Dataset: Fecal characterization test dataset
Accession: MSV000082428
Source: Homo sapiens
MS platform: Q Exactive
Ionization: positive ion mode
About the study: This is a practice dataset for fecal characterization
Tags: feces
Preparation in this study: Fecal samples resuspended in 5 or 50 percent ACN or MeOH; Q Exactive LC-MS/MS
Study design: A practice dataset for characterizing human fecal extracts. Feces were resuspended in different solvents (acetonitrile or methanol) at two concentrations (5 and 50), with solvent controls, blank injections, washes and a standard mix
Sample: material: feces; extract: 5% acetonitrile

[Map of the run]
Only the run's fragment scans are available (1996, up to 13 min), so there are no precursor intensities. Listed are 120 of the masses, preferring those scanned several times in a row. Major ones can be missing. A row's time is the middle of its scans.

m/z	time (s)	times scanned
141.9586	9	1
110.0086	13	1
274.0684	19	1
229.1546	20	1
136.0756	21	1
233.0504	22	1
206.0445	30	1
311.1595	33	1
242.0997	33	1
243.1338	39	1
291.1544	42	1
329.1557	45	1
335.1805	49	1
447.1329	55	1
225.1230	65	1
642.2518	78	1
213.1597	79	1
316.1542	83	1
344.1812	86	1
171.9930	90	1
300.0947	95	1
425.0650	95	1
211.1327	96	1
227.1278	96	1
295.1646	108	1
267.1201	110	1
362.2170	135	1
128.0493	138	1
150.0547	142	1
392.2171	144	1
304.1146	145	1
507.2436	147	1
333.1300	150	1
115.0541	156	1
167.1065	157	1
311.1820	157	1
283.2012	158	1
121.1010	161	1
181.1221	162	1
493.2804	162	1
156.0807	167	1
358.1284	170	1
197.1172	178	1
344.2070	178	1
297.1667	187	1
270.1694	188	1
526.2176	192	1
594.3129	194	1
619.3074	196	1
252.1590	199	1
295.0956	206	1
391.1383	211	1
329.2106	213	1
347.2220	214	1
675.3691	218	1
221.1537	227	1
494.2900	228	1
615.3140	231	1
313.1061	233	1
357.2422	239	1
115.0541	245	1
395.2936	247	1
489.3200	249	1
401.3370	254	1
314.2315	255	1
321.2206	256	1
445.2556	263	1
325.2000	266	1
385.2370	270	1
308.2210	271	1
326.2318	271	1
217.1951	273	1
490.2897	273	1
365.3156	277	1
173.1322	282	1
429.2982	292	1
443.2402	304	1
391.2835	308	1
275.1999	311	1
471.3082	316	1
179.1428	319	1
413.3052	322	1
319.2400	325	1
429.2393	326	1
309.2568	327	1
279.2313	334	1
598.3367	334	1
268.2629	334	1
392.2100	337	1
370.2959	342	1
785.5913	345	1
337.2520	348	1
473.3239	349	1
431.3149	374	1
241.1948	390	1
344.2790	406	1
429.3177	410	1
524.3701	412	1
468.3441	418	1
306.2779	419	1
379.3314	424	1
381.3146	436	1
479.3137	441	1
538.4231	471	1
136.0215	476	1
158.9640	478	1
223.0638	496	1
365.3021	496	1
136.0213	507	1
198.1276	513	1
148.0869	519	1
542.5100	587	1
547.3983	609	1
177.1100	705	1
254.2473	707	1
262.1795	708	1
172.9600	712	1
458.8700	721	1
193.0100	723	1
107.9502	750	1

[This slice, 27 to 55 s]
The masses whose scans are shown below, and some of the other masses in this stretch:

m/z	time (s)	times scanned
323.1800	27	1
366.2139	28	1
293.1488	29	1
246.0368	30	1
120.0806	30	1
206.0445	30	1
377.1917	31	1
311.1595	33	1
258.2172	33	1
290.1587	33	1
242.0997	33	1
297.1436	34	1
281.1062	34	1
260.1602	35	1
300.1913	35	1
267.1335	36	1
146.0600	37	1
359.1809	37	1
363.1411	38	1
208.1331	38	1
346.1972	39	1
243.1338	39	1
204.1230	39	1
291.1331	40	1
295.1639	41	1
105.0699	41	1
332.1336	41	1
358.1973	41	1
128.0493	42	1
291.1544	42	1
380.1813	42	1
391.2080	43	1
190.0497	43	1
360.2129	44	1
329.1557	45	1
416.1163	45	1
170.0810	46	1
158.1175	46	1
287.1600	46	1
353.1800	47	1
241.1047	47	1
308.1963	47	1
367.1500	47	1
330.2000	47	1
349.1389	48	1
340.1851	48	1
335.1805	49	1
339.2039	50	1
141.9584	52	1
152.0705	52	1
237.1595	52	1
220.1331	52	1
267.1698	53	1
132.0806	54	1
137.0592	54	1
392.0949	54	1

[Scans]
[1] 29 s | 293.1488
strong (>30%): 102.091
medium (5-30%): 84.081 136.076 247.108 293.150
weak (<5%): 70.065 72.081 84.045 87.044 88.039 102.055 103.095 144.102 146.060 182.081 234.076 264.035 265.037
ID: Tentative composition C15H21N2O4+. The call may need more than this one scan. Estimated probability 0.51.
Peak assignments: m/z 293.150 precursor; m/z 247.108 C13H15N2O3+ (C2H6O lost); m/z 136.076 C8H10NO+; m/z 102.091 C5H12NO+; m/z 87.044 C4H7O2+; m/z 84.081 C5H10N+; m/z 70.065 C4H8N+

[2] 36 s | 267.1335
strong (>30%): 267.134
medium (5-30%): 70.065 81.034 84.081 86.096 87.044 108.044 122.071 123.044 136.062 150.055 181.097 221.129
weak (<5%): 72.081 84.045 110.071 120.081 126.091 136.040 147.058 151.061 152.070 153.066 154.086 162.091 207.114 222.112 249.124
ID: Likely formula C13H18N2O4 ([M+H]+, ion C13H19N2O4+). Estimated probability 0.94.
Peak assignments: m/z 267.134 precursor; m/z 249.124 C13H17N2O3+ (H2O lost); m/z 222.112 C12H16NO3+ (CH3NO lost); m/z 221.129 C12H17N2O2+ (CH2O2 lost); m/z 181.097 C9H13N2O2+ (C4H6O2 lost); m/z 162.091 C10H12NO+; m/z 154.086 C8H12NO2+; m/z 153.066 C7H9N2O2+; m/z 152.070 C8H10NO2+; m/z 150.055 C8H8NO2+; m/z 136.040 C7H6NO2+; m/z 126.091 C7H12NO+; m/z 123.044 C7H7O2+; m/z 120.081 C8H10N+; m/z 108.044 C6H6NO+; m/z 87.044 C4H7O2+; m/z 86.096 C5H12N+; m/z 84.081 C5H10N+; m/z 84.045 C4H6NO+; m/z 81.034 C5H5O+; m/z 72.081 C4H10N+; m/z 70.065 C4H8N+

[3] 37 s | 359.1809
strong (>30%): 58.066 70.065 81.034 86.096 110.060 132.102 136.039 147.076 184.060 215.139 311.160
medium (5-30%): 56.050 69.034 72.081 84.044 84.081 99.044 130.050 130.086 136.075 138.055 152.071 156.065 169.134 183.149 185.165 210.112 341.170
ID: Likely formula C16H26N2O7 ([M+H]+, ion C16H27N2O7+). Estimated probability 0.71.
Peak assignments: m/z 341.170 C16H25N2O6+ (H2O lost); m/z 311.160 C15H23N2O5+ (CH4O2 lost); m/z 215.139 C10H19N2O3+; m/z 210.112 C11H16NO3+; m/z 185.165 C10H21N2O+; m/z 184.060 C8H10NO4+; m/z 183.149 C10H19N2O+; m/z 169.134 C9H17N2O+; m/z 156.065 C7H10NO3+; m/z 152.071 C8H10NO2+; m/z 147.076 C5H11N2O3+; m/z 138.055 C7H8NO2+; m/z 136.075 C8H10NO+; m/z 136.039 C7H6NO2+; m/z 132.102 C6H14NO2+; m/z 130.086 C6H12NO2+; m/z 130.050 C5H8NO3+; m/z 110.060 C6H8NO+; m/z 99.044 C5H7O2+; m/z 86.096 C5H12N+; m/z 84.081 C5H10N+; m/z 84.044 C4H6NO+; m/z 81.034 C5H5O+; m/z 72.081 C4H10N+; m/z 70.065 C4H8N+; m/z 69.034 C4H5O+; m/z 58.066 C3H8N+; m/z 56.050 C3H6N+

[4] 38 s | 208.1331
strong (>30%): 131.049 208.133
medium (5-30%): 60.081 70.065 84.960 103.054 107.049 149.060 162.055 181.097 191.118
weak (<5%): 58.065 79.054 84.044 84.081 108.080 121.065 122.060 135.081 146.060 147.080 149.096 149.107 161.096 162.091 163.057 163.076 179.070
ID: Ion formula C12H18NO2+; adduct and structure open. Estimated probability 1.00.
Peak assignments: m/z 208.133 precursor; m/z 149.060 C9H9O2+ (C3H9N lost); m/z 147.080 C10H11O+ (C2H7NO lost); m/z 131.049 C9H7O+; m/z 108.080 C7H10N+; m/z 107.049 C7H7O+; m/z 103.054 C8H7+; m/z 84.081 C5H10N+; m/z 84.044 C4H6NO+; m/z 79.054 C6H7+; m/z 70.065 C4H8N+; m/z 60.081 C3H10N+; m/z 58.065 C3H8N+

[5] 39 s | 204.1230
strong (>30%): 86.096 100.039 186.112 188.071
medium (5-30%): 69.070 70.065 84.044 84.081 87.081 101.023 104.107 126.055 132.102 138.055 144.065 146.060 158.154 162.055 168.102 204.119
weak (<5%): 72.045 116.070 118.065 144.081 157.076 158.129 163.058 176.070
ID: Ion formula C9H18NO4+; adduct and structure open. Estimated probability 1.00.
Peak assignments: m/z 186.112 C9H16NO3+ (H2O lost); m/z 168.102 C9H14NO2+ (2 H2O lost); m/z 144.065 C6H10NO3+ (C3H8O lost); m/z 138.055 C7H8NO2+; m/z 132.102 C6H14NO2+ (C3H4O2 lost); m/z 126.055 C6H8NO2+; m/z 104.107 C5H14NO+; m/z 101.023 C4H5O3+; m/z 100.039 C4H6NO2+; m/z 87.081 C5H11O+; m/z 86.096 C5H12N+; m/z 84.081 C5H10N+; m/z 84.044 C4H6NO+; m/z 72.045 C3H6NO+; m/z 70.065 C4H8N+; m/z 69.070 C5H9+

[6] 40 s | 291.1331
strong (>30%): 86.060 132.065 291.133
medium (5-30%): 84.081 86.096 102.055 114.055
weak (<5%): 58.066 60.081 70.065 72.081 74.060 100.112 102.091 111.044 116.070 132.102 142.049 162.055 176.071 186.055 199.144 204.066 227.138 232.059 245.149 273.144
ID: Ion formula C15H19N2O4+; adduct and structure open. Estimated probability 0.98.
Ranked candidates: 2-(butanoylamino)-3-(5-hydroxy-1H-indol-3-yl)propanoic acid, CCCC(=O)NC(Cc1c[nH]c2ccc(O)cc12)C(=O)O as [M+H]+: 0.07; C[N+](C)(C)CC(O)CC(=O)N1C(=O)c2ccccc2C1=O as [M]+ (in silico): 0.06; none of these: 0.87
Peak assignments: m/z 291.133 precursor; m/z 204.066 C11H10NO3+ (C4H9NO lost); m/z 186.055 C11H8NO2+; m/z 176.071 C10H10NO2+; m/z 162.055 C9H8NO2+; m/z 142.049 C6H8NO3+; m/z 132.102 C6H14NO2+; m/z 132.065 C5H10NO3+; m/z 116.070 C5H10NO2+; m/z 114.055 C5H8NO2+; m/z 102.091 C5H12NO+; m/z 102.055 C4H8NO2+; m/z 86.096 C5H12N+; m/z 86.060 C4H8NO+; m/z 84.081 C5H10N+; m/z 74.060 C3H8NO+; m/z 70.065 C4H8N+; m/z 60.081 C3H10N+; m/z 58.066 C3H8N+

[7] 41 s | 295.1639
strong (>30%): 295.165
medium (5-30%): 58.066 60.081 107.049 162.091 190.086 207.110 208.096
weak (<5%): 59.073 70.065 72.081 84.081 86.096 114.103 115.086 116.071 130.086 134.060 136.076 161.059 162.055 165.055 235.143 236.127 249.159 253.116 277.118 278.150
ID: Likely formula C15H23N2O4 ([M]+, ion C15H23N2O4+). Estimated probability 0.91.
Ranked candidates for C15H23N2O4 [M]+: CC(C(=O)NC(Cc1ccc(O)cc1)C(=O)O)[N+](C)(C)C (in silico): 0.22; none of these: 0.78
Peak assignments: m/z 295.165 precursor; m/z 249.159 C14H21N2O2+ (CH2O2 lost); m/z 236.127 C13H18NO3+ (C2H5NO lost); m/z 235.143 C13H19N2O2+ (C2H4O2 lost); m/z 208.096 C11H14NO3+ (C4H9NO lost); m/z 190.086 C11H12NO2+; m/z 165.055 C9H9O3+; m/z 162.091 C10H12NO+; m/z 162.055 C9H8NO2+; m/z 161.059 C10H9O2+; m/z 136.076 C8H10NO+; m/z 134.060 C8H8NO+; m/z 130.086 C6H12NO2+; m/z 115.086 C5H11N2O+; m/z 107.049 C7H7O+; m/z 86.096 C5H12N+; m/z 84.081 C5H10N+; m/z 72.081 C4H10N+; m/z 70.065 C4H8N+; m/z 60.081 C3H10N+; m/z 58.066 C3H8N+

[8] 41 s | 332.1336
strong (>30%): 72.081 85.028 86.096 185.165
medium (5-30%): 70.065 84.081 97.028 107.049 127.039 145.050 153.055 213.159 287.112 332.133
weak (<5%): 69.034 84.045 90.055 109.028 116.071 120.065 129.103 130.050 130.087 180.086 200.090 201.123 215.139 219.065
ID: Tentative composition C14H22NO8+. Estimated probability 0.68.
Peak assignments: m/z 332.133 precursor; m/z 287.112 C13H19O7+ (CH3NO lost); m/z 180.086 C6H14NO5+; m/z 153.055 C8H9O3+; m/z 145.050 C6H9O4+; m/z 127.039 C6H7O3+; m/z 107.049 C7H7O+; m/z 97.028 C5H5O2+; m/z 85.028 C4H5O2+

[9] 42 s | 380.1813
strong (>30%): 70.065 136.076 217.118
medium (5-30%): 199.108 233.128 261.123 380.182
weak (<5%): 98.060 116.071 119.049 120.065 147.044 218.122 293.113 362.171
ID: Likely formula C18H25N3O6 ([M+H]+, ion C18H26N3O6+). Estimated probability 0.96.
Ranked candidates for C18H25N3O6 [M+H]+: Tyr-Pro-Thr, CC(O)C(NC(=O)C1CCCN1C(=O)C(N)Cc1ccc(O)cc1)C(=O)O: 0.49; Thr-Pro-Tyr, CC(O)C(N)C(=O)N1CCCC1C(=O)NC(Cc1ccc(O)cc1)C(=O)O: 0.04; none of these: 0.47
Peak assignments: m/z 380.182 precursor; m/z 261.123 C14H17N2O3+; m/z 233.128 C13H17N2O2+; m/z 217.118 C9H17N2O4+; m/z 199.108 C9H15N2O3+; m/z 136.076 C8H10NO+; m/z 70.065 C4H8N+

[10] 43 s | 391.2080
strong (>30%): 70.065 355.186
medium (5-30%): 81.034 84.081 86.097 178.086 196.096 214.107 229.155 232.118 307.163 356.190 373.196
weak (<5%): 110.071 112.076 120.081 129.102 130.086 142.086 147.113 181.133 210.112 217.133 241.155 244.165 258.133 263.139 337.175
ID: Likely formula C17H30N2O8 ([M+H]+, ion C17H31N2O8+). Estimated probability 0.97.
Ranked candidates for C17H30N2O8 [M+H]+: CC(C)CC(NC(=O)C1CCCN1CC(=O)C(O)C(O)C(O)CO)C(=O)O (in silico): 0.06; CCC(C)C(NC(=O)C1CCCN1CC(=O)C(O)C(O)C(O)CO)C(=O)O (in silico): 0.05; none of these: 0.89
Peak assignments: m/z 373.196 C17H29N2O7+ (H2O lost); m/z 355.186 C17H27N2O6+ (2 H2O lost); m/z 263.139 C14H19N2O3+; m/z 258.133 C12H20NO5+; m/z 241.155 C12H21N2O3+; m/z 232.118 C10H18NO5+; m/z 229.155 C11H21N2O3+; m/z 214.107 C10H16NO4+; m/z 196.096 C10H14NO3+; m/z 178.086 C10H12NO2+; m/z 147.113 C6H15N2O2+; m/z 86.097 C5H12N+; m/z 84.081 C5H10N+; m/z 81.034 C5H5O+; m/z 70.065 C4H8N+

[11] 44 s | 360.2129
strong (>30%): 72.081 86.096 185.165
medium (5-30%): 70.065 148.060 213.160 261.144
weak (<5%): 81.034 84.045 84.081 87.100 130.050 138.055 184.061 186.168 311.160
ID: Likely formula C16H29N3O6 ([M+H]+, ion C16H30N3O6+). Estimated probability 0.96.
Ranked candidates for C16H29N3O6 [M+H]+: Ile-Val-Glu, CCC(C)C(N)C(=O)NC(C(=O)NC(CCC(=O)O)C(=O)O)C(C)C: 0.48; Leu-Val-Glu, CC(C)CC(N)C(=O)NC(C(=O)NC(CCC(=O)O)C(=O)O)C(C)C: 0.06; Val-Ile-Glu, CCC(C)C(NC(=O)C(N)C(C)C)C(=O)NC(CCC(=O)O)C(=O)O: 0.04; none of these: 0.42
Peak assignments: m/z 261.144 C11H21N2O5+ (C5H9NO lost); m/z 213.160 C11H21N2O2+; m/z 185.165 C10H21N2O+; m/z 148.060 C5H10NO4+; m/z 130.050 C5H8NO3+; m/z 86.096 C5H12N+; m/z 84.081 C5H10N+; m/z 84.045 C4H6NO+; m/z 72.081 C4H10N+; m/z 70.065 C4H8N+

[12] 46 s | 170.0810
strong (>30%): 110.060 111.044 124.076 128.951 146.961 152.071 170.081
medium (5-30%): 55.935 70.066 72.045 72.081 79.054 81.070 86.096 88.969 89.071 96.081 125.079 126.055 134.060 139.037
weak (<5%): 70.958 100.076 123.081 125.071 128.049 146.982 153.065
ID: Ion formula C8H12NO3+; adduct and structure open. Estimated probability 0.97.
Peak assignments: m/z 170.081 precursor; m/z 152.071 C8H10NO2+ (H2O lost); m/z 134.060 C8H8NO+ (2 H2O lost); m/z 126.055 C6H8NO2+ (C2H4O lost); m/z 124.076 C7H10NO+ (CH2O2 lost); m/z 111.044 C6H7O2+ (C2H5NO lost); m/z 110.060 C6H8NO+ (C2H4O2 lost); m/z 100.076 C5H10NO+ (C3H2O2 lost); m/z 96.081 C6H10N+ (C2H2O3 lost); m/z 86.096 C5H12N+ (C3O3 lost); m/z 81.070 C6H9+ (C2H3NO3 lost); m/z 79.054 C6H7+ (C2H5NO3 lost); m/z 72.081 C4H10N+ (C4H2O3 lost); m/z 72.045 C3H6NO+ (C5H6O2 lost); m/z 70.066 C4H8N+

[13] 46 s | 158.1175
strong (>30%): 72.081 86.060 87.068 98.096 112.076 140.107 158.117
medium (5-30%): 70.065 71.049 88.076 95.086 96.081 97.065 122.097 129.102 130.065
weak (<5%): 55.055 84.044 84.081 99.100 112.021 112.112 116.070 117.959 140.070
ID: Likely formula C8H15NO2 ([M+H]+, ion C8H16NO2+). Estimated probability 0.74.
Peak assignments: m/z 158.117 precursor; m/z 140.107 C8H14NO+ (H2O lost); m/z 122.097 C8H12N+ (2 H2O lost); m/z 112.112 C7H14N+ (CH2O2 lost); m/z 112.076 C6H10NO+ (C2H6O lost); m/z 98.096 C6H12N+ (C2H4O2 lost); m/z 97.065 C6H9O+ (C2H7NO lost); m/z 96.081 C6H10N+ (C2H6O2 lost); m/z 95.086 C7H11+ (CH5NO2 lost); m/z 88.076 C4H10NO+ (C4H6O lost); m/z 86.060 C4H8NO+ (C4H8O lost); m/z 84.081 C5H10N+ (C3H6O2 lost); m/z 72.081 C4H10N+ (C4H6O2 lost); m/z 71.049 C4H7O+ (C4H9NO lost); m/z 70.065 C4H8N+ (C4H8O2 lost)

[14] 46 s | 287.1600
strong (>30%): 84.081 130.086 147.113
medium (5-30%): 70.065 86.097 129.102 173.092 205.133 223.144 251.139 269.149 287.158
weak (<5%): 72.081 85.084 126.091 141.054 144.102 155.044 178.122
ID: Likely formula C13H22N2O5 ([M+H]+, ion C13H23N2O5+). Estimated probability 0.74.
Peak assignments: m/z 287.158 precursor; m/z 269.149 C13H21N2O4+ (H2O lost); m/z 251.139 C13H19N2O3+ (2 H2O lost); m/z 223.144 C12H19N2O2+ (CH2O2 + H2O lost); m/z 205.133 C12H17N2O+; m/z 173.092 C7H13N2O3+; m/z 147.113 C6H15N2O2+; m/z 130.086 C6H12NO2+; m/z 129.102 C6H13N2O+; m/z 86.097 C5H12N+; m/z 84.081 C5H10N+; m/z 72.081 C4H10N+; m/z 70.065 C4H8N+

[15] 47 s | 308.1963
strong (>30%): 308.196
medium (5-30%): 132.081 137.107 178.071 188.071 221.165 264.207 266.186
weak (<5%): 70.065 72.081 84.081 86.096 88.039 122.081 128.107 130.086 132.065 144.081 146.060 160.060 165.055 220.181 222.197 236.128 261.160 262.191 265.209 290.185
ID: Likely formula C16H25N3O3 ([M+H]+, ion C16H26N3O3+). Estimated probability 0.73.
Peak assignments: m/z 308.196 precursor; m/z 290.185 C16H24N3O2+ (H2O lost); m/z 266.186 C14H24N3O2+ (C2H2O lost); m/z 264.207 C15H26N3O+ (CO2 lost); m/z 262.191 C15H24N3O+ (CH2O2 lost); m/z 261.160 C15H21N2O2+ (CH5NO lost); m/z 236.128 C13H18NO3+ (C3H8N2 lost); m/z 222.197 C13H24N3+ (C3H2O3 lost); m/z 221.165 C13H21N2O+ (C3H5NO2 lost); m/z 220.181 C13H22N3+ (C3H4O3 lost); m/z 165.055 C9H9O3+; m/z 146.060 C9H8NO+; m/z 144.081 C10H10N+; m/z 137.107 C8H13N2+; m/z 132.081 C9H10N+; m/z 132.065 C5H10NO3+; m/z 130.086 C6H12NO2+; m/z 128.107 C7H14NO+; m/z 122.081 C4H12NO3+; m/z 88.039 C3H6NO2+; m/z 86.096 C5H12N+; m/z 84.081 C5H10N+; m/z 72.081 C4H10N+; m/z 70.065 C4H8N+

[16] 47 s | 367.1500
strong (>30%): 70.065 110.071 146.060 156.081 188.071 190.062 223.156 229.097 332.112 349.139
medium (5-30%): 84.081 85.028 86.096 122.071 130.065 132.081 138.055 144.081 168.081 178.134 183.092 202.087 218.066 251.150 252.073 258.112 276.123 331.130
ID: Likely formula C17H22N2O7 ([M+H]+, ion C17H23N2O7+). Estimated probability 0.94.
Ranked candidates for C17H22N2O7 [M+H]+: 1-beta-D-Glucopyranosyl-L-tryptophan, NC(Cc1cn(C2OC(CO)C(O)C(O)C2O)c2ccccc12)C(=O)O: 0.09; Tryptophan 2-C-mannoside, NC(Cc1c(C2OC(CO)C(O)C(O)C2O)[nH]c2ccccc12)C(=O)O: 0.06; none of these: 0.85
Peak assignments: m/z 349.139 C17H21N2O6+ (H2O lost); m/z 332.112 C17H18NO6+ (H2O + NH3 lost); m/z 331.130 C17H19N2O5+ (2 H2O lost); m/z 276.123 C15H18NO4+ (C2H5NO3 lost); m/z 258.112 C15H16NO3+; m/z 252.073 C11H12N2O5+•; m/z 229.097 C13H13N2O2+; m/z 223.156 C13H21NO2+•; m/z 218.066 C8H12NO6+; m/z 202.087 C12H12NO2+; m/z 190.062 C11H10O3+•; m/z 188.071 C11H10NO2+; m/z 183.092 C12H11N2+; m/z 168.081 C12H10N+; m/z 156.081 C11H10N+; m/z 146.060 C9H8NO+; m/z 144.081 C10H10N+; m/z 138.055 C7H8NO2+; m/z 132.081 C9H10N+; m/z 130.065 C9H8N+; m/z 86.096 C5H12N+; m/z 85.028 C4H5O2+; m/z 84.081 C5H10N+; m/z 70.065 C4H8N+

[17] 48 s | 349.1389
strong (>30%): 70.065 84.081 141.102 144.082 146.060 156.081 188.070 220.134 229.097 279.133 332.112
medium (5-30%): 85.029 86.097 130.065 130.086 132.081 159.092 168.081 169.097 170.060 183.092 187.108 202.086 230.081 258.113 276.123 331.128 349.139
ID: Elutes with scan 16, and together they fit one molecule, C17H22N2O7, as [M+H]+ there and [M+H-H2O]+ here. The ion is then C17H21N2O6+.
Peak assignments: m/z 349.139 precursor; m/z 332.112 C17H18NO6+ (NH3 lost); m/z 331.128 C17H19N2O5+ (H2O lost); m/z 279.133 C14H19N2O4+ (C3H2O2 lost); m/z 276.123 C15H18NO4+ (C2H3NO2 lost); m/z 258.113 C15H16NO3+ (C2H5NO3 lost); m/z 230.081 C13H12NO3+; m/z 229.097 C13H13N2O2+; m/z 220.134 C13H18NO2+; m/z 202.086 C12H12NO2+; m/z 188.070 C11H10NO2+; m/z 187.108 C8H15N2O3+; m/z 183.092 C12H11N2+; m/z 170.060 C11H8NO+; m/z 169.097 C8H13N2O2+; m/z 168.081 C12H10N+; m/z 159.092 C10H11N2+; m/z 156.081 C11H10N+; m/z 146.060 C9H8NO+; m/z 144.082 C10H10N+; m/z 141.102 C7H13N2O+; m/z 132.081 C9H10N+; m/z 130.086 C6H12NO2+; m/z 130.065 C9H8N+; m/z 86.097 C5H12N+; m/z 85.029 C4H5O2+; m/z 84.081 C5H10N+; m/z 70.065 C4H8N+

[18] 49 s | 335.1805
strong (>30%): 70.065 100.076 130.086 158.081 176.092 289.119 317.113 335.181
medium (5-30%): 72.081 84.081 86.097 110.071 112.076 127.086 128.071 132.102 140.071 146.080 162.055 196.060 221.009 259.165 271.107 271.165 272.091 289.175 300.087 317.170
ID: Likely formula C14H26N2O7 ([M+H]+, ion C14H27N2O7+). Estimated probability 0.94.
Peak assignments: m/z 335.181 precursor; m/z 317.170 C14H25N2O6+ (H2O lost); m/z 289.175 C13H25N2O5+ (CH2O2 lost); m/z 271.165 C13H23N2O4+ (CH2O2 + H2O lost); m/z 259.165 C12H23N2O4+ (C2H4O3 lost); m/z 176.092 C7H14NO4+; m/z 162.055 C9H8NO2+; m/z 158.081 C7H12NO3+; m/z 146.080 C6H12NO3+; m/z 140.071 C7H10NO2+; m/z 132.102 C6H14NO2+; m/z 130.086 C6H12NO2+; m/z 128.071 C6H10NO2+; m/z 127.086 C6H11N2O+; m/z 112.076 C6H10NO+; m/z 100.076 C5H10NO+; m/z 86.097 C5H12N+; m/z 84.081 C5H10N+; m/z 72.081 C4H10N+; m/z 70.065 C4H8N+

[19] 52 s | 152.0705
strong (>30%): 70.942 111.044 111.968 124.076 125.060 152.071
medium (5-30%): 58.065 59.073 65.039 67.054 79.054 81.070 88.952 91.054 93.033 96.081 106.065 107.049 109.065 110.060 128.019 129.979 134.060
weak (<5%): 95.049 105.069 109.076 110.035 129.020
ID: Ion formula C8H10NO2+; adduct and structure open. Estimated probability 0.99.
Peak assignments: m/z 152.071 precursor; m/z 134.060 C8H8NO+ (H2O lost); m/z 125.060 C7H9O2+ (HCN lost); m/z 124.076 C7H10NO+ (CO lost); m/z 111.044 C6H7O2+ (C2H3N lost); m/z 110.060 C6H8NO+ (C2H2O lost); m/z 109.065 C7H9O+ (HNCO lost); m/z 107.049 C7H7O+ (CH3NO lost); m/z 106.065 C7H8N+ (CH2O2 lost); m/z 96.081 C6H10N+ (C2O2 lost); m/z 95.049 C6H7O+ (C2H3NO lost); m/z 93.033 C6H5O+ (C2H5NO lost); m/z 91.054 C7H7+ (CH3NO2 lost); m/z 81.070 C6H9+ (C2HNO2 lost); m/z 79.054 C6H7+ (C2H3NO2 lost); m/z 67.054 C5H7+ (C3H3NO2 lost); m/z 65.039 C5H5+ (C3H5NO2 lost)

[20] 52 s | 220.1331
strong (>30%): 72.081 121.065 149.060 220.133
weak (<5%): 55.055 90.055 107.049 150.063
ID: Ion formula C13H18NO2+; adduct and structure open. Estimated probability 1.00.
Peak assignments: m/z 220.133 precursor; m/z 149.060 C9H9O2+ (C4H9N lost); m/z 121.065 C8H9O+ (C5H9NO lost); m/z 107.049 C7H7O+; m/z 72.081 C4H10N+

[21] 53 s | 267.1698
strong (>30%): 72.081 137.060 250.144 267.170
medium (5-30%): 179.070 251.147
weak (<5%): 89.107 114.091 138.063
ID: Ion formula C14H23N2O3+; adduct and structure open. Estimated probability 1.00.
Peak assignments: m/z 267.170 precursor; m/z 250.144 C14H20NO3+ (NH3 lost); m/z 179.070 C10H11O3+ (C4H12N2 lost); m/z 137.060 C8H9O2+; m/z 72.081 C4H10N+

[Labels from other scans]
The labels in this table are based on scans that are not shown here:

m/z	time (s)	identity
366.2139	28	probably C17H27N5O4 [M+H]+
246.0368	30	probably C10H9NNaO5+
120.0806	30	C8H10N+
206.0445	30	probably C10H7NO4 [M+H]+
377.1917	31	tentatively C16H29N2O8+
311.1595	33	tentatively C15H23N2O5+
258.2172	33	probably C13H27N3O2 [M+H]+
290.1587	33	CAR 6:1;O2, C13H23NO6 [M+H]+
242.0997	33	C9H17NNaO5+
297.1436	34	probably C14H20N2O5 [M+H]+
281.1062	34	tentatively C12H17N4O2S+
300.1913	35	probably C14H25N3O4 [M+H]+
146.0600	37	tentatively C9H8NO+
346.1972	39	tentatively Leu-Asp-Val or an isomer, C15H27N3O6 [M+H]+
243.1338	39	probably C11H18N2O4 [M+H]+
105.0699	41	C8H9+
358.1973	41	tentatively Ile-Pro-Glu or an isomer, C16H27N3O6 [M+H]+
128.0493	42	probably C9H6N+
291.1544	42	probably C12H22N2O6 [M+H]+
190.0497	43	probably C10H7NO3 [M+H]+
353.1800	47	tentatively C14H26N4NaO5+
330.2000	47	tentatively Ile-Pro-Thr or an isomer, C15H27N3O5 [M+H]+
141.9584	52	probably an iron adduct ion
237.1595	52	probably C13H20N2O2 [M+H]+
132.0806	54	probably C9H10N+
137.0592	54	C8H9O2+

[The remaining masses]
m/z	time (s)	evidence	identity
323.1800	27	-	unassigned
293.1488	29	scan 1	tentatively C15H21N2O4+
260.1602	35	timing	probably [M+NH4]+ of the molecule that gives 243.1338 (C11H18N2O4)
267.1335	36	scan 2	probably C13H18N2O4 [M+H]+
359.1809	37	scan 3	probably C16H26N2O7 [M+H]+
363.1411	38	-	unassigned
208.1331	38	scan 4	C12H18NO2+
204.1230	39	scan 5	C9H18NO4+
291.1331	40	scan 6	C15H19N2O4+
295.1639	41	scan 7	probably C15H23N2O4 [M]+
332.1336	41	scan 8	tentatively C14H22NO8+
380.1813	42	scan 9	probably C18H25N3O6 [M+H]+
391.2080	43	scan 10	probably C17H30N2O8 [M+H]+
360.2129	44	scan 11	probably C16H29N3O6 [M+H]+
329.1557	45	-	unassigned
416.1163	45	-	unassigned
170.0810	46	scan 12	C8H12NO3+
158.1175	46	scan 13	probably C8H15NO2 [M+H]+
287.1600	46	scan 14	probably C13H22N2O5 [M+H]+
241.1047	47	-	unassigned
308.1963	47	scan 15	probably C16H25N3O3 [M+H]+
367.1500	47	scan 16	probably C17H22N2O7 [M+H]+
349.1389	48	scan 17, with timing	probably [M+H-H2O]+ of the molecule that gives 367.1500 (C17H22N2O7)
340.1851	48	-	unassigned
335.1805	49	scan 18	probably C14H26N2O7 [M+H]+
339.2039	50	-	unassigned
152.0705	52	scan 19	C8H10NO2+
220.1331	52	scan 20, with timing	probably [M+H-NH3]+ of the molecule that gives 237.1595 (C13H20N2O2)
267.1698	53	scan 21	C14H23N2O3+
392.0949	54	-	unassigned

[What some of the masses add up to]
- At 39 s, 2 masses probably come from one molecule, C11H18N2O4: 243.1338 [M+H]+ and 260.1602 [M+NH4]+.
- At 47 s, 2 masses probably come from one molecule, C17H22N2O7: 367.1500 [M+H]+ and 349.1389 [M+H-H2O]+.
- At 52 s, 2 masses probably come from one molecule, C13H20N2O2: 237.1595 [M+H]+ and 220.1331 [M+H-NH3]+.